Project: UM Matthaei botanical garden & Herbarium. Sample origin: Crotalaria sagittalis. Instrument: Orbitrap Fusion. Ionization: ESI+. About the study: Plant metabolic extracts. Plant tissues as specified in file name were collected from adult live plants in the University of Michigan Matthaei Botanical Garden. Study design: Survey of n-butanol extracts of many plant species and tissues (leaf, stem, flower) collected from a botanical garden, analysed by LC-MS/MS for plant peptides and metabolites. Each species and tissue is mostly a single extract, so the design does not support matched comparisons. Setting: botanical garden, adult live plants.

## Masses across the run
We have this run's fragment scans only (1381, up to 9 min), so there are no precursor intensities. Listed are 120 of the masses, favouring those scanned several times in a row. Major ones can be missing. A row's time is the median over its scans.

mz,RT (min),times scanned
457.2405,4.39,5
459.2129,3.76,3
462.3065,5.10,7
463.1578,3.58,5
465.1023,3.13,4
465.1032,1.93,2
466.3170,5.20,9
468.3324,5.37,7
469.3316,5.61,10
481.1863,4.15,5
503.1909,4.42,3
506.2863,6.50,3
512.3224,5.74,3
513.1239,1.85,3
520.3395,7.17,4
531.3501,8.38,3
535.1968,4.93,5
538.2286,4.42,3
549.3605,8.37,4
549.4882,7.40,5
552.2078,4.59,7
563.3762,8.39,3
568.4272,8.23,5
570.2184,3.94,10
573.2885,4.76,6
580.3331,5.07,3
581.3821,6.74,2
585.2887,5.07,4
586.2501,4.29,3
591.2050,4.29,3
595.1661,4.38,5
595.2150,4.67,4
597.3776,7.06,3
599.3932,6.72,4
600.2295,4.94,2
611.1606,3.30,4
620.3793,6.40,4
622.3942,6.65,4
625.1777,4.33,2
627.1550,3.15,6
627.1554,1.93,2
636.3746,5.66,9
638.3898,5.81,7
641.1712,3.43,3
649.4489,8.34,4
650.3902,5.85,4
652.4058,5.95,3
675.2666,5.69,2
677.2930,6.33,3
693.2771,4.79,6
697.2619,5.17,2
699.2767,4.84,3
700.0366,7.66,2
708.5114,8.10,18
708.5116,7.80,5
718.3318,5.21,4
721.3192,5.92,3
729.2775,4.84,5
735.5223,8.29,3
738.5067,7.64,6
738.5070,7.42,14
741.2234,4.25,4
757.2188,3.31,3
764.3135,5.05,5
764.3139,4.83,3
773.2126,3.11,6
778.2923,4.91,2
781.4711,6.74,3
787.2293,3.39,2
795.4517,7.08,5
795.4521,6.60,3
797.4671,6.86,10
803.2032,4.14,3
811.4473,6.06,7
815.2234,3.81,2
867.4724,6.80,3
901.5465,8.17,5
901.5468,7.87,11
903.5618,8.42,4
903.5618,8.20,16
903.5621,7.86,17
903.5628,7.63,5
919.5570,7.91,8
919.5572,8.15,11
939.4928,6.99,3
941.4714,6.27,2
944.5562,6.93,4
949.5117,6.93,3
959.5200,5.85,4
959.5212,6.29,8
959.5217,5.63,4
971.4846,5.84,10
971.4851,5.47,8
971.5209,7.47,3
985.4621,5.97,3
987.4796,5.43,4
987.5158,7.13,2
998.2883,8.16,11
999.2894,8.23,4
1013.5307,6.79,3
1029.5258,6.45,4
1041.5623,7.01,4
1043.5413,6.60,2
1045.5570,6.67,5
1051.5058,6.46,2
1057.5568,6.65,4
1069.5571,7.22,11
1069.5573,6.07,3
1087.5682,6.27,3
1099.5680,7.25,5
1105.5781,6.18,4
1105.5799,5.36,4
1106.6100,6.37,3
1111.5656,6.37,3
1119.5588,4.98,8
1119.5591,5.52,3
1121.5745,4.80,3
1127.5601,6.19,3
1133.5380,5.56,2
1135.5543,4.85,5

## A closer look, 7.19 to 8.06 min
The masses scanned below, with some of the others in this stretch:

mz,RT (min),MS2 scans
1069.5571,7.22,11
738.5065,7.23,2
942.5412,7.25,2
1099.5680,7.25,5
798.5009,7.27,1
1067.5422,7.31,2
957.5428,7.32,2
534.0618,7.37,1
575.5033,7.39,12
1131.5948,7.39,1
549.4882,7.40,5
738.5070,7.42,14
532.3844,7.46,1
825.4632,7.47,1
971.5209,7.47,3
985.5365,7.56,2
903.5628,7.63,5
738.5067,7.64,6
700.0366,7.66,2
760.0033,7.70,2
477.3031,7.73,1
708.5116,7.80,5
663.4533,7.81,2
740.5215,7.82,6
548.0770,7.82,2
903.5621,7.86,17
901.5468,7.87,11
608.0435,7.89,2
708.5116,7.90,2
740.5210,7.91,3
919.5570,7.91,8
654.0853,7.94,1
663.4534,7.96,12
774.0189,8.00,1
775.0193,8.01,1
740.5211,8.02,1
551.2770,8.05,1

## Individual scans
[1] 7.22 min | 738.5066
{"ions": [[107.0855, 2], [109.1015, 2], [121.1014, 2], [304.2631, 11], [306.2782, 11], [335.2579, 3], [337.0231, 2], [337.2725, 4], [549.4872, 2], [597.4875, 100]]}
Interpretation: PE 36:5, C41H72NO8P, [M+H]+; phosphatidylethanolamine by its class-specific fragments.
Annotated peaks:
  597.4875 = C39H65O4+
  306.2782 = C20H36NO+
  304.2631 = C20H34NO+

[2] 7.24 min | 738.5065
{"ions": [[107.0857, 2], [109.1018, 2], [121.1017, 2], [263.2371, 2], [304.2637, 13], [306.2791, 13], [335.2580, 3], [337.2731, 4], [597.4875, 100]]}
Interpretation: phosphatidylethanolamine; PE 36:5; C41H72NO8P; [M+H]+.
Annotated peaks:
  597.4875 = C39H65O4+
  337.2731 = C21H37O3+
  306.2791 = C20H36NO+
  304.2637 = C20H34NO+

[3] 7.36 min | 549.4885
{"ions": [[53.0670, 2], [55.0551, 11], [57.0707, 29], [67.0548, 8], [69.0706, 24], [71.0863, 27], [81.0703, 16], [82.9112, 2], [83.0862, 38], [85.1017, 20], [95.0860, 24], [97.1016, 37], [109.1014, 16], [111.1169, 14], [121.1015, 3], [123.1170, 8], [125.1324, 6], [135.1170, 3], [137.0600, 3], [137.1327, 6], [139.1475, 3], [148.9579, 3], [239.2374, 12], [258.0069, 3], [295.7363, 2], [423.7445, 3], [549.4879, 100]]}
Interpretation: The ion is C35H65O4+. Estimated probability 0.99.
Annotated peaks:
  549.4879 = C35H65O4+ precursor
  239.2374 = C16H31O+
  139.1475 = C10H19+
  137.1327 = C10H17+
  137.0600 = C8H9O2+
  135.1170 = C10H15+
  125.1324 = C9H17+
  123.1170 = C9H15+
  121.1015 = C9H13+
  111.1169 = C8H15+
  109.1014 = C8H13+
  97.1016 = C7H13+
  95.0860 = C7H11+
  85.1017 = C6H13+
  83.0862 = C6H11+
  81.0703 = C6H9+
  71.0863 = C5H11+
  69.0706 = C5H9+
  67.0548 = C5H7+
  57.0707 = C4H9+
  55.0551 = C4H7+

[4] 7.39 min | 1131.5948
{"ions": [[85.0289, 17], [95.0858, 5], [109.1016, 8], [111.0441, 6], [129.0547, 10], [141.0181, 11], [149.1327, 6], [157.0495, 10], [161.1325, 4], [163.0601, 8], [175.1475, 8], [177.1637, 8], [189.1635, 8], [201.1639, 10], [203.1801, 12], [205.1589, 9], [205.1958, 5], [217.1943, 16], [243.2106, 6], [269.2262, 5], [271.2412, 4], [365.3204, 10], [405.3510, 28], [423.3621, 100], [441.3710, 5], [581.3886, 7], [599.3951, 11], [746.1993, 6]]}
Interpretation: The ion is C56H91O23+. Estimated probability 0.95.
Annotated peaks:
  441.3710 = C30H49O2+
  423.3621 = C30H47O+
  405.3510 = C30H45+
  365.3204 = C27H41+
  271.2412 = C20H31+
  269.2262 = C20H29+
  243.2106 = C18H27+
  217.1943 = C16H25+
  205.1958 = C15H25+
  205.1589 = C14H21O+
  203.1801 = C15H23+
  201.1639 = C15H21+
  189.1635 = C14H21+
  177.1637 = C13H21+
  175.1475 = C13H19+
  163.0601 = C6H11O5+
  161.1325 = C12H17+
  157.0495 = C7H9O4+
  141.0181 = C6H5O4+
  129.0547 = C6H9O3+
  111.0441 = C6H7O2+
  109.1016 = C8H13+
  95.0858 = C7H11+
  85.0289 = C4H5O2+

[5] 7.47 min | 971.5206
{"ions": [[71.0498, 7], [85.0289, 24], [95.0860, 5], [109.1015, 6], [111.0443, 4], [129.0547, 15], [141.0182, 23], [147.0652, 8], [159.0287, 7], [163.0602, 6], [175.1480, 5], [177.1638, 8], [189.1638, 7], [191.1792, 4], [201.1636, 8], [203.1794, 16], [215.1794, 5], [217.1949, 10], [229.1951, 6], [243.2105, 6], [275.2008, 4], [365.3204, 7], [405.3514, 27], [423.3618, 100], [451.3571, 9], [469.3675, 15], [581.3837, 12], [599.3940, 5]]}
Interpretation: Ion C49H79O19+, likely [M+H]+ of C49H78O19; structure open. Estimated probability 0.97.
Annotated peaks:
  599.3940 = C36H55O7+
  581.3837 = C36H53O6+
  469.3675 = C31H49O3+
  451.3571 = C31H47O2+
  423.3618 = C30H47O+
  405.3514 = C30H45+
  365.3204 = C27H41+
  275.2008 = C18H27O2+
  243.2105 = C18H27+
  229.1951 = C17H25+
  217.1949 = C16H25+
  215.1794 = C16H23+
  203.1794 = C15H23+
  201.1636 = C15H21+
  189.1638 = C14H21+
  177.1638 = C13H21+
  175.1480 = C13H19+
  163.0602 = C6H11O5+
  159.0287 = C6H7O5+
  147.0652 = C6H11O4+
  141.0182 = C6H5O4+
  129.0547 = C6H9O3+
  111.0443 = C6H7O2+
  109.1015 = C8H13+
  95.0860 = C7H11+
  85.0289 = C4H5O2+
  71.0498 = C4H7O+

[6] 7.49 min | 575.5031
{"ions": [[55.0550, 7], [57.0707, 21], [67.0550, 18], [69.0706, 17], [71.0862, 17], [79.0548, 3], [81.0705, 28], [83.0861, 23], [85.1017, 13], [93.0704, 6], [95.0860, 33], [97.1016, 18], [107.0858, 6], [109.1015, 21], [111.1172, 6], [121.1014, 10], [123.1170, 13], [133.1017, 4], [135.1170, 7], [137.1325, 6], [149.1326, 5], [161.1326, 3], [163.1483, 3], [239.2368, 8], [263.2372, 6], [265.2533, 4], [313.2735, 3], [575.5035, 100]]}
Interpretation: Ion C37H67O4+, likely [M+H-H2O]+ of C37H68O5; structure open. Estimated probability 0.95.
Annotated peaks:
  575.5035 = C37H67O4+ precursor
  313.2735 = C19H37O3+
  265.2533 = C18H33O+
  263.2372 = C18H31O+
  239.2368 = C16H31O+
  163.1483 = C12H19+
  161.1326 = C12H17+
  137.1325 = C10H17+
  135.1170 = C10H15+
  133.1017 = C10H13+
  123.1170 = C9H15+
  121.1014 = C9H13+
  111.1172 = C8H15+
  109.1015 = C8H13+
  107.0858 = C8H11+
  97.1016 = C7H13+
  95.0860 = C7H11+
  93.0704 = C7H9+
  85.1017 = C6H13+
  83.0861 = C6H11+
  81.0705 = C6H9+
  79.0548 = C6H7+
  71.0862 = C5H11+
  69.0706 = C5H9+
  67.0550 = C5H7+
  57.0707 = C4H9+
  55.0550 = C4H7+

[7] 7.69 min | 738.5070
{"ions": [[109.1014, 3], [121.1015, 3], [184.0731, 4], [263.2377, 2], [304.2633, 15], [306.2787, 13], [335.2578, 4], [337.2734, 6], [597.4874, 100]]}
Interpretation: Lipid: PE 36:5 (C41H72NO8P, [M+H]+). Only the total of carbons and double bonds is known.
Annotated peaks:
  597.4874 = C39H65O4+
  337.2734 = C21H37O3+
  335.2578 = C21H35O3+
  306.2787 = C20H36NO+
  304.2633 = C20H34NO+

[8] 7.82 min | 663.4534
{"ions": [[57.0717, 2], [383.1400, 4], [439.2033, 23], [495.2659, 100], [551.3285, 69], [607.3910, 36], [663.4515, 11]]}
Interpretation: Tris(2,4-di-tert-butylphenyl)phosphate, C42H63O4P, [M+H]+, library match (level 2). SMILES CC(C)(C)c1ccc(OP(=O)(Oc2ccc(C(C)(C)C)cc2C(C)(C)C)Oc2ccc(C(C)(C)C)cc2C(C)(C)C)c(C(C)(C)C)c1 Regioisomers cannot be ruled out by MS2.
Annotated peaks:
  663.4515 = C42H64O4P+ precursor
  607.3910 = C38H56O4P+
  551.3285 = C34H48O4P+
  495.2659 = C30H40O4P+
  439.2033 = C26H32O4P+
  383.1400 = C22H24O4P+

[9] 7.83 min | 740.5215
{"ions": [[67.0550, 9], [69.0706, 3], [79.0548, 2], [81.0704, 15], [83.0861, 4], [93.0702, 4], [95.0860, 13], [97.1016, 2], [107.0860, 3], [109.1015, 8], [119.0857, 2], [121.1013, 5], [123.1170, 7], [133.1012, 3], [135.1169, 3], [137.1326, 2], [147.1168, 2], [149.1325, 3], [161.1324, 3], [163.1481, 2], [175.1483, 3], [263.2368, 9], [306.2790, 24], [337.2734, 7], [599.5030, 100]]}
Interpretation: [M+H]+ of PE 36:4, C41H74NO8P (rule-based lipid annotation). Only the total of carbons and double bonds is known.
Annotated peaks:
  599.5030 = C39H67O4+
  337.2734 = C21H37O3+
  306.2790 = C20H36NO+
  263.2368 = C18H31O+
  123.1170 = C9H15+
  121.1013 = C9H13+
  109.1015 = C8H13+
  95.0860 = C7H11+
  81.0704 = C6H9+
  67.0550 = C5H7+

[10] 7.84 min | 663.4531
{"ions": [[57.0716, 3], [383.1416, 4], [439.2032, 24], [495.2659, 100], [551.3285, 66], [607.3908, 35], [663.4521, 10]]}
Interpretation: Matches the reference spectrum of Tris(2,4-di-tert-butylphenyl)phosphate. Formula C42H63O4P, ion [M+H]+, structure c1cc(OP(=O)(Oc2ccc(C(C)(C)C)cc2C(C)(C)C)Oc2ccc(C(C)(C)C)cc2C(C)(C)C)c(C(C)(C)C)cc1C(C)(C)C.
Annotated peaks:
  663.4521 = C42H64O4P+ precursor
  607.3908 = C38H56O4P+
  551.3285 = C34H48O4P+
  495.2659 = C30H40O4P+
  439.2032 = C26H32O4P+
  383.1416 = C22H24O4P+

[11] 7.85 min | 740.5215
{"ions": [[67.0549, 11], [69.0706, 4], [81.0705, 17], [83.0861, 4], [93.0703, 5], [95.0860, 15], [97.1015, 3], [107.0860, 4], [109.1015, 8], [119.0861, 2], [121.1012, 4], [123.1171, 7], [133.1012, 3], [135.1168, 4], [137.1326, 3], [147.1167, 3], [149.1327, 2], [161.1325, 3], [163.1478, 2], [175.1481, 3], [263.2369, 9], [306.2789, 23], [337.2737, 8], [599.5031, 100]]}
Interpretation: Fragments are those of a phosphatidylethanolamine. Mass fits PE 36:4, C41H74NO8P, as [M+H]+.
Annotated peaks:
  599.5031 = C39H67O4+
  337.2737 = C21H37O3+
  306.2789 = C20H36NO+
  263.2369 = C18H31O+
  123.1171 = C9H15+
  121.1012 = C9H13+
  109.1015 = C8H13+
  95.0860 = C7H11+
  93.0703 = C7H9+
  81.0705 = C6H9+
  67.0549 = C5H7+

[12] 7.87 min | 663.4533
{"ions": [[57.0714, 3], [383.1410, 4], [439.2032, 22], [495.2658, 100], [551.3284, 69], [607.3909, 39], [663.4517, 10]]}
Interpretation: Putatively Tris(2,4-di-tert-butylphenyl)phosphate (C42H63O4P, [M+H]+): CC(C)(C)c1ccc(OP(=O)(Oc2ccc(C(C)(C)C)cc2C(C)(C)C)Oc2ccc(C(C)(C)C)cc2C(C)(C)C)c(C(C)(C)C)c1.
Annotated peaks:
  663.4517 = C42H64O4P+ precursor
  607.3909 = C38H56O4P+
  551.3284 = C34H48O4P+
  495.2658 = C30H40O4P+
  439.2032 = C26H32O4P+
  383.1410 = C22H24O4P+

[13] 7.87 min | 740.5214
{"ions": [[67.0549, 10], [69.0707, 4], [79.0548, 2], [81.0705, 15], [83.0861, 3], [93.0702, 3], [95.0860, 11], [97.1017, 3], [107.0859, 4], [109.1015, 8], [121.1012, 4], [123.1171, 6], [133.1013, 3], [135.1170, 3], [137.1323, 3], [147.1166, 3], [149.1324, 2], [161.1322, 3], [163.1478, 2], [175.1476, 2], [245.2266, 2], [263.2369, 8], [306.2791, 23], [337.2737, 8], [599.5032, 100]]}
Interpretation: Fragments are those of a phosphatidylethanolamine. Mass fits PE 36:4, C41H74NO8P, as [M+H]+.
Annotated peaks:
  599.5032 = C39H67O4+
  337.2737 = C21H37O3+
  306.2791 = C20H36NO+
  263.2369 = C18H31O+
  123.1171 = C9H15+
  109.1015 = C8H13+
  95.0860 = C7H11+
  81.0705 = C6H9+
  67.0549 = C5H7+

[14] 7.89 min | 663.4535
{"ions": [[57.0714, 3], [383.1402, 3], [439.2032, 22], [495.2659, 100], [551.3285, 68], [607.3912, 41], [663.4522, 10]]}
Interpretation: Putatively Tris(2,4-di-tert-butylphenyl)phosphate (C42H63O4P, [M+H]+): c1cc(C(C)(C)C)cc(C(C)(C)C)c1OP(=O)(Oc1ccc(C(C)(C)C)cc1C(C)(C)C)Oc1ccc(C(C)(C)C)cc1C(C)(C)C.
Annotated peaks:
  663.4522 = C42H64O4P+ precursor
  607.3912 = C38H56O4P+
  551.3285 = C34H48O4P+
  495.2659 = C30H40O4P+
  439.2032 = C26H32O4P+
  383.1402 = C22H24O4P+

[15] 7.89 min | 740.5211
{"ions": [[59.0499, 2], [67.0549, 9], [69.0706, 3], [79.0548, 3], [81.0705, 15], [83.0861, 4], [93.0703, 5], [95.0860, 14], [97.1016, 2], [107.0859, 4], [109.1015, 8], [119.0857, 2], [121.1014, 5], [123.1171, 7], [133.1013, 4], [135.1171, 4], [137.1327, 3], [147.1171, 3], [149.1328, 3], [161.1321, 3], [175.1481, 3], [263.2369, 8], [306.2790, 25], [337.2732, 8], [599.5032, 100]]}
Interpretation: Lipid: PE 36:4 (C41H74NO8P, [M+H]+).
Annotated peaks:
  599.5032 = C39H67O4+
  337.2732 = C21H37O3+
  306.2790 = C20H36NO+
  263.2369 = C18H31O+
  123.1171 = C9H15+
  121.1014 = C9H13+
  109.1015 = C8H13+
  95.0860 = C7H11+
  93.0703 = C7H9+
  81.0705 = C6H9+
  67.0549 = C5H7+

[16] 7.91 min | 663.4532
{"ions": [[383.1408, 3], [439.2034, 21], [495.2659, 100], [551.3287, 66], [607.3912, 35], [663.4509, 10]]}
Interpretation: Neutral formula C42H63O4P ([M+H]+); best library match Tris(2,4-di-tert-butylphenyl)phosphate, SMILES CC(C)(C)c1ccc(OP(=O)(Oc2ccc(C(C)(C)C)cc2C(C)(C)C)Oc2ccc(C(C)(C)C)cc2C(C)(C)C)c(C(C)(C)C)c1.
Annotated peaks:
  663.4509 = C42H64O4P+ precursor
  607.3912 = C38H56O4P+
  551.3287 = C34H48O4P+
  495.2659 = C30H40O4P+
  439.2034 = C26H32O4P+
  383.1408 = C22H24O4P+

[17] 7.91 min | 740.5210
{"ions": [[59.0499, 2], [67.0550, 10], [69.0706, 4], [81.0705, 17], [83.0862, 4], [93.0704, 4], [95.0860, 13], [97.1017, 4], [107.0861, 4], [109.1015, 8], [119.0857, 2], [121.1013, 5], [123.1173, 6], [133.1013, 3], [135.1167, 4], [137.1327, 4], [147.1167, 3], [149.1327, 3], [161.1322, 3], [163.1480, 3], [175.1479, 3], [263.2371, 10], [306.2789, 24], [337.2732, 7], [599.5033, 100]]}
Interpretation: Lipid: PE 36:4 (C41H74NO8P, [M+H]+).
Annotated peaks:
  599.5033 = C39H67O4+
  337.2732 = C21H37O3+
  306.2789 = C20H36NO+
  263.2371 = C18H31O+
  123.1173 = C9H15+
  121.1013 = C9H13+
  109.1015 = C8H13+
  107.0861 = C8H11+
  95.0860 = C7H11+
  93.0704 = C7H9+
  83.0862 = C6H11+
  81.0705 = C6H9+
  67.0550 = C5H7+

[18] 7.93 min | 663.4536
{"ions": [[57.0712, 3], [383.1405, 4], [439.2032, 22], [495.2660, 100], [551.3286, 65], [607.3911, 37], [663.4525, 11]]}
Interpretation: [M+H]+, C42H63O4P, CC(C)(C)c1ccc(OP(=O)(Oc2ccc(C(C)(C)C)cc2C(C)(C)C)Oc2ccc(C(C)(C)C)cc2C(C)(C)C)c(C(C)(C)C)c1, Tris(2,4-di-tert-butylphenyl)phosphate [level 2] A positional isomer or stereoisomer could give the same spectrum.
Annotated peaks:
  663.4525 = C42H64O4P+ precursor
  607.3911 = C38H56O4P+
  551.3286 = C34H48O4P+
  495.2660 = C30H40O4P+
  439.2032 = C26H32O4P+
  383.1405 = C22H24O4P+

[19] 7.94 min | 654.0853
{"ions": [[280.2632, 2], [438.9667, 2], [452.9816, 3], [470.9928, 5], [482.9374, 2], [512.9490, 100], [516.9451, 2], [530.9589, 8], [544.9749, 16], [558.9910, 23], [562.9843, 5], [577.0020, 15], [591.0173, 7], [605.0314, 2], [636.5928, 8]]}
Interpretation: Reads as inorganic or metal-containing ion. Estimated probability 0.80.

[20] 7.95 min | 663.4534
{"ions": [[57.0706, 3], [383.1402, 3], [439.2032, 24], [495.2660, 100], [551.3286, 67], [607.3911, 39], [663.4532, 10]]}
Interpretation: Level 2: Tris(2,4-di-tert-butylphenyl)phosphate | C42H63O4P | [M+H]+ | CC(C)(C)c1ccc(OP(=O)(Oc2ccc(C(C)(C)C)cc2C(C)(C)C)Oc2ccc(C(C)(C)C)cc2C(C)(C)C)c(C(C)(C)C)c1 A positional isomer or stereoisomer could give the same spectrum.
Annotated peaks:
  663.4532 = C42H64O4P+ precursor
  607.3911 = C38H56O4P+
  551.3286 = C34H48O4P+
  495.2660 = C30H40O4P+
  439.2032 = C26H32O4P+
  383.1402 = C22H24O4P+

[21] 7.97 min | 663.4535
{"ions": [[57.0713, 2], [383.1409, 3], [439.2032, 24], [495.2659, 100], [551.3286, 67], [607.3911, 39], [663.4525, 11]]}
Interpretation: Putatively Tris(2,4-di-tert-butylphenyl)phosphate (C42H63O4P, [M+H]+): CC(C)(C)c1ccc(OP(=O)(Oc2ccc(C(C)(C)C)cc2C(C)(C)C)Oc2ccc(C(C)(C)C)cc2C(C)(C)C)c(C(C)(C)C)c1.
Annotated peaks:
  663.4525 = C42H64O4P+ precursor
  607.3911 = C38H56O4P+
  551.3286 = C34H48O4P+
  495.2659 = C30H40O4P+
  439.2032 = C26H32O4P+
  383.1409 = C22H24O4P+

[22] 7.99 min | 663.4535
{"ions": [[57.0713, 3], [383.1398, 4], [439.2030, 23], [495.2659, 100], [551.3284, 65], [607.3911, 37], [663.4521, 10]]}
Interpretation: C42H63O4P, seen as [M+H]+. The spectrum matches Tris(2,4-di-tert-butylphenyl)phosphate, CC(C)(C)c1ccc(OP(=O)(Oc2ccc(C(C)(C)C)cc2C(C)(C)C)Oc2ccc(C(C)(C)C)cc2C(C)(C)C)c(C(C)(C)C)c1 (MSI level 2).
Annotated peaks:
  663.4521 = C42H64O4P+ precursor
  607.3911 = C38H56O4P+
  551.3284 = C34H48O4P+
  495.2659 = C30H40O4P+
  439.2030 = C26H32O4P+
  383.1398 = C22H24O4P+

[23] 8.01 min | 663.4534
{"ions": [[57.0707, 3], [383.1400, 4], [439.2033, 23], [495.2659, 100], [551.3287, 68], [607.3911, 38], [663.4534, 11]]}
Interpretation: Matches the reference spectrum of Tris(2,4-di-tert-butylphenyl)phosphate. Formula C42H63O4P, ion [M+H]+, structure CC(C)(C)c1ccc(OP(=O)(Oc2ccc(C(C)(C)C)cc2C(C)(C)C)Oc2ccc(C(C)(C)C)cc2C(C)(C)C)c(C(C)(C)C)c1.
Annotated peaks:
  663.4534 = C42H64O4P+ precursor
  607.3911 = C38H56O4P+
  551.3287 = C34H48O4P+
  495.2659 = C30H40O4P+
  439.2033 = C26H32O4P+
  383.1400 = C22H24O4P+

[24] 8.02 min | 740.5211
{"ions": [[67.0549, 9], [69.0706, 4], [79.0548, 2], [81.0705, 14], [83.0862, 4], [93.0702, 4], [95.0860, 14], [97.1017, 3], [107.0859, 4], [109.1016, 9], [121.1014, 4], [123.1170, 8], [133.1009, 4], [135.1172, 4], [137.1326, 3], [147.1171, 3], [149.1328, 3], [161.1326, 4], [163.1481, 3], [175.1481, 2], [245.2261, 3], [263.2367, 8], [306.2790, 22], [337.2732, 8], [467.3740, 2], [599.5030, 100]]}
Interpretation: Fragments are those of a phosphatidylethanolamine. Mass fits PE 36:4, C41H74NO8P, as [M+H]+.
Annotated peaks:
  599.5030 = C39H67O4+
  337.2732 = C21H37O3+
  306.2790 = C20H36NO+
  263.2367 = C18H31O+
  123.1170 = C9H15+
  121.1014 = C9H13+
  109.1016 = C8H13+
  95.0860 = C7H11+
  93.0702 = C7H9+
  83.0862 = C6H11+
  81.0705 = C6H9+
  67.0549 = C5H7+

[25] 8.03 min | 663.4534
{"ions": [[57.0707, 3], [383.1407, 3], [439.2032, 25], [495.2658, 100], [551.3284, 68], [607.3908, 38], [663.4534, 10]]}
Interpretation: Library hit: Tris(2,4-di-tert-butylphenyl)phosphate; C42H63O4P; [M+H]+; CC(C)(C)c1ccc(OP(=O)(Oc2ccc(C(C)(C)C)cc2C(C)(C)C)Oc2ccc(C(C)(C)C)cc2C(C)(C)C)c(C(C)(C)C)c1.
Annotated peaks:
  663.4534 = C42H64O4P+ precursor
  607.3908 = C38H56O4P+
  551.3284 = C34H48O4P+
  495.2658 = C30H40O4P+
  439.2032 = C26H32O4P+
  383.1407 = C22H24O4P+

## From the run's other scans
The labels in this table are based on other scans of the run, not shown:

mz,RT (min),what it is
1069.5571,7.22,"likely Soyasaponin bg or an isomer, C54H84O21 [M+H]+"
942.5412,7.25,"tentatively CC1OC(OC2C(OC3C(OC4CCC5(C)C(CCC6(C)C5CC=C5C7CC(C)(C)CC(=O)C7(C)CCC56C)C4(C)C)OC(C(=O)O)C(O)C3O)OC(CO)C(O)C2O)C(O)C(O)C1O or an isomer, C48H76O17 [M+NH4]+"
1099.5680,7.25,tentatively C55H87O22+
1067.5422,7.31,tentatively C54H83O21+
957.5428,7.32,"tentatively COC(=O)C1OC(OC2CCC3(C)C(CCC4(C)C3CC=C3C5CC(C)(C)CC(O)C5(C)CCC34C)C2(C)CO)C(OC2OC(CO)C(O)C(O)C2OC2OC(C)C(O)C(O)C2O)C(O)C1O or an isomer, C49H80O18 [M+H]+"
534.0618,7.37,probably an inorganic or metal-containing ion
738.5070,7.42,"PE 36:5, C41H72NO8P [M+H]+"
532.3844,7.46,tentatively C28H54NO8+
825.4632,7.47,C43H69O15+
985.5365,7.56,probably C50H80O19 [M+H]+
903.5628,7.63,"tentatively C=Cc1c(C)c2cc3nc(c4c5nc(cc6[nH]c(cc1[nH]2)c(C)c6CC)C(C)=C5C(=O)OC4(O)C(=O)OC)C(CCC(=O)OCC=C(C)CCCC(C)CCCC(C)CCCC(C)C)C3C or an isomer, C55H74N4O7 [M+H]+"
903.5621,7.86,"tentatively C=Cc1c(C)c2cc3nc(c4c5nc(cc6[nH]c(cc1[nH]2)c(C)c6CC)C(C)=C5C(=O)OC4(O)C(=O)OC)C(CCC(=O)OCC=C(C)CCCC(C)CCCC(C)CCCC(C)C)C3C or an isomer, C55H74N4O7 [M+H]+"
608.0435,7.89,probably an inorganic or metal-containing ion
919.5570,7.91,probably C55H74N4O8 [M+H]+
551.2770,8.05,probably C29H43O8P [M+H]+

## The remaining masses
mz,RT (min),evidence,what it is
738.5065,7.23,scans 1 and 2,"PE 36:5, C41H72NO8P [M+H]+"
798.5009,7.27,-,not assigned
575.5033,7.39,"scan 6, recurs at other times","probably C37H68O5 [M+H-H2O]+ (perhaps background, or a peak's tail)"
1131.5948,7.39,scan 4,C56H91O23+
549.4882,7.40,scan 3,C35H65O4+
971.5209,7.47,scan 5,probably C49H78O19 [M+H]+
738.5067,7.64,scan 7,"PE 36:5, C41H72NO8P [M+H]+"
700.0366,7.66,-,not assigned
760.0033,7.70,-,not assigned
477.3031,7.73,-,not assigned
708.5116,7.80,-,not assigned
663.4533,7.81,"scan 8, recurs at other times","putatively Tris(2,4-di-tert-butylphenyl)phosphate, C42H63O4P [M+H]+, usually a lab contaminant (perhaps background, or a peak's tail)"
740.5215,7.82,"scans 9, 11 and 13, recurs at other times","PE 36:4, C41H74NO8P [M+H]+ (perhaps background, or a peak's tail)"
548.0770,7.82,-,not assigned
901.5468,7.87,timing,probably [M+H-H2O]+ of the molecule that gives 919.5570 (C55H74N4O8)
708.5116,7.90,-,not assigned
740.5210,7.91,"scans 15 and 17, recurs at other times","PE 36:4, C41H74NO8P [M+H]+ (perhaps background, or a peak's tail)"
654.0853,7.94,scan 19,probably an inorganic or metal-containing ion
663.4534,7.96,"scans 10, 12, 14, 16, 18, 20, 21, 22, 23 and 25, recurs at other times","putatively Tris(2,4-di-tert-butylphenyl)phosphate, C42H63O4P [M+H]+, usually a lab contaminant (perhaps background, or a peak's tail)"
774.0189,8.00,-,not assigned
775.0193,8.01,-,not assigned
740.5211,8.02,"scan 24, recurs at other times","PE 36:4, C41H74NO8P [M+H]+ (perhaps background, or a peak's tail)"

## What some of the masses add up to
- At 7.91 min, 2 masses probably come from one molecule, C55H74N4O8: 919.5570 [M+H]+ and 901.5468 [M+H-H2O]+.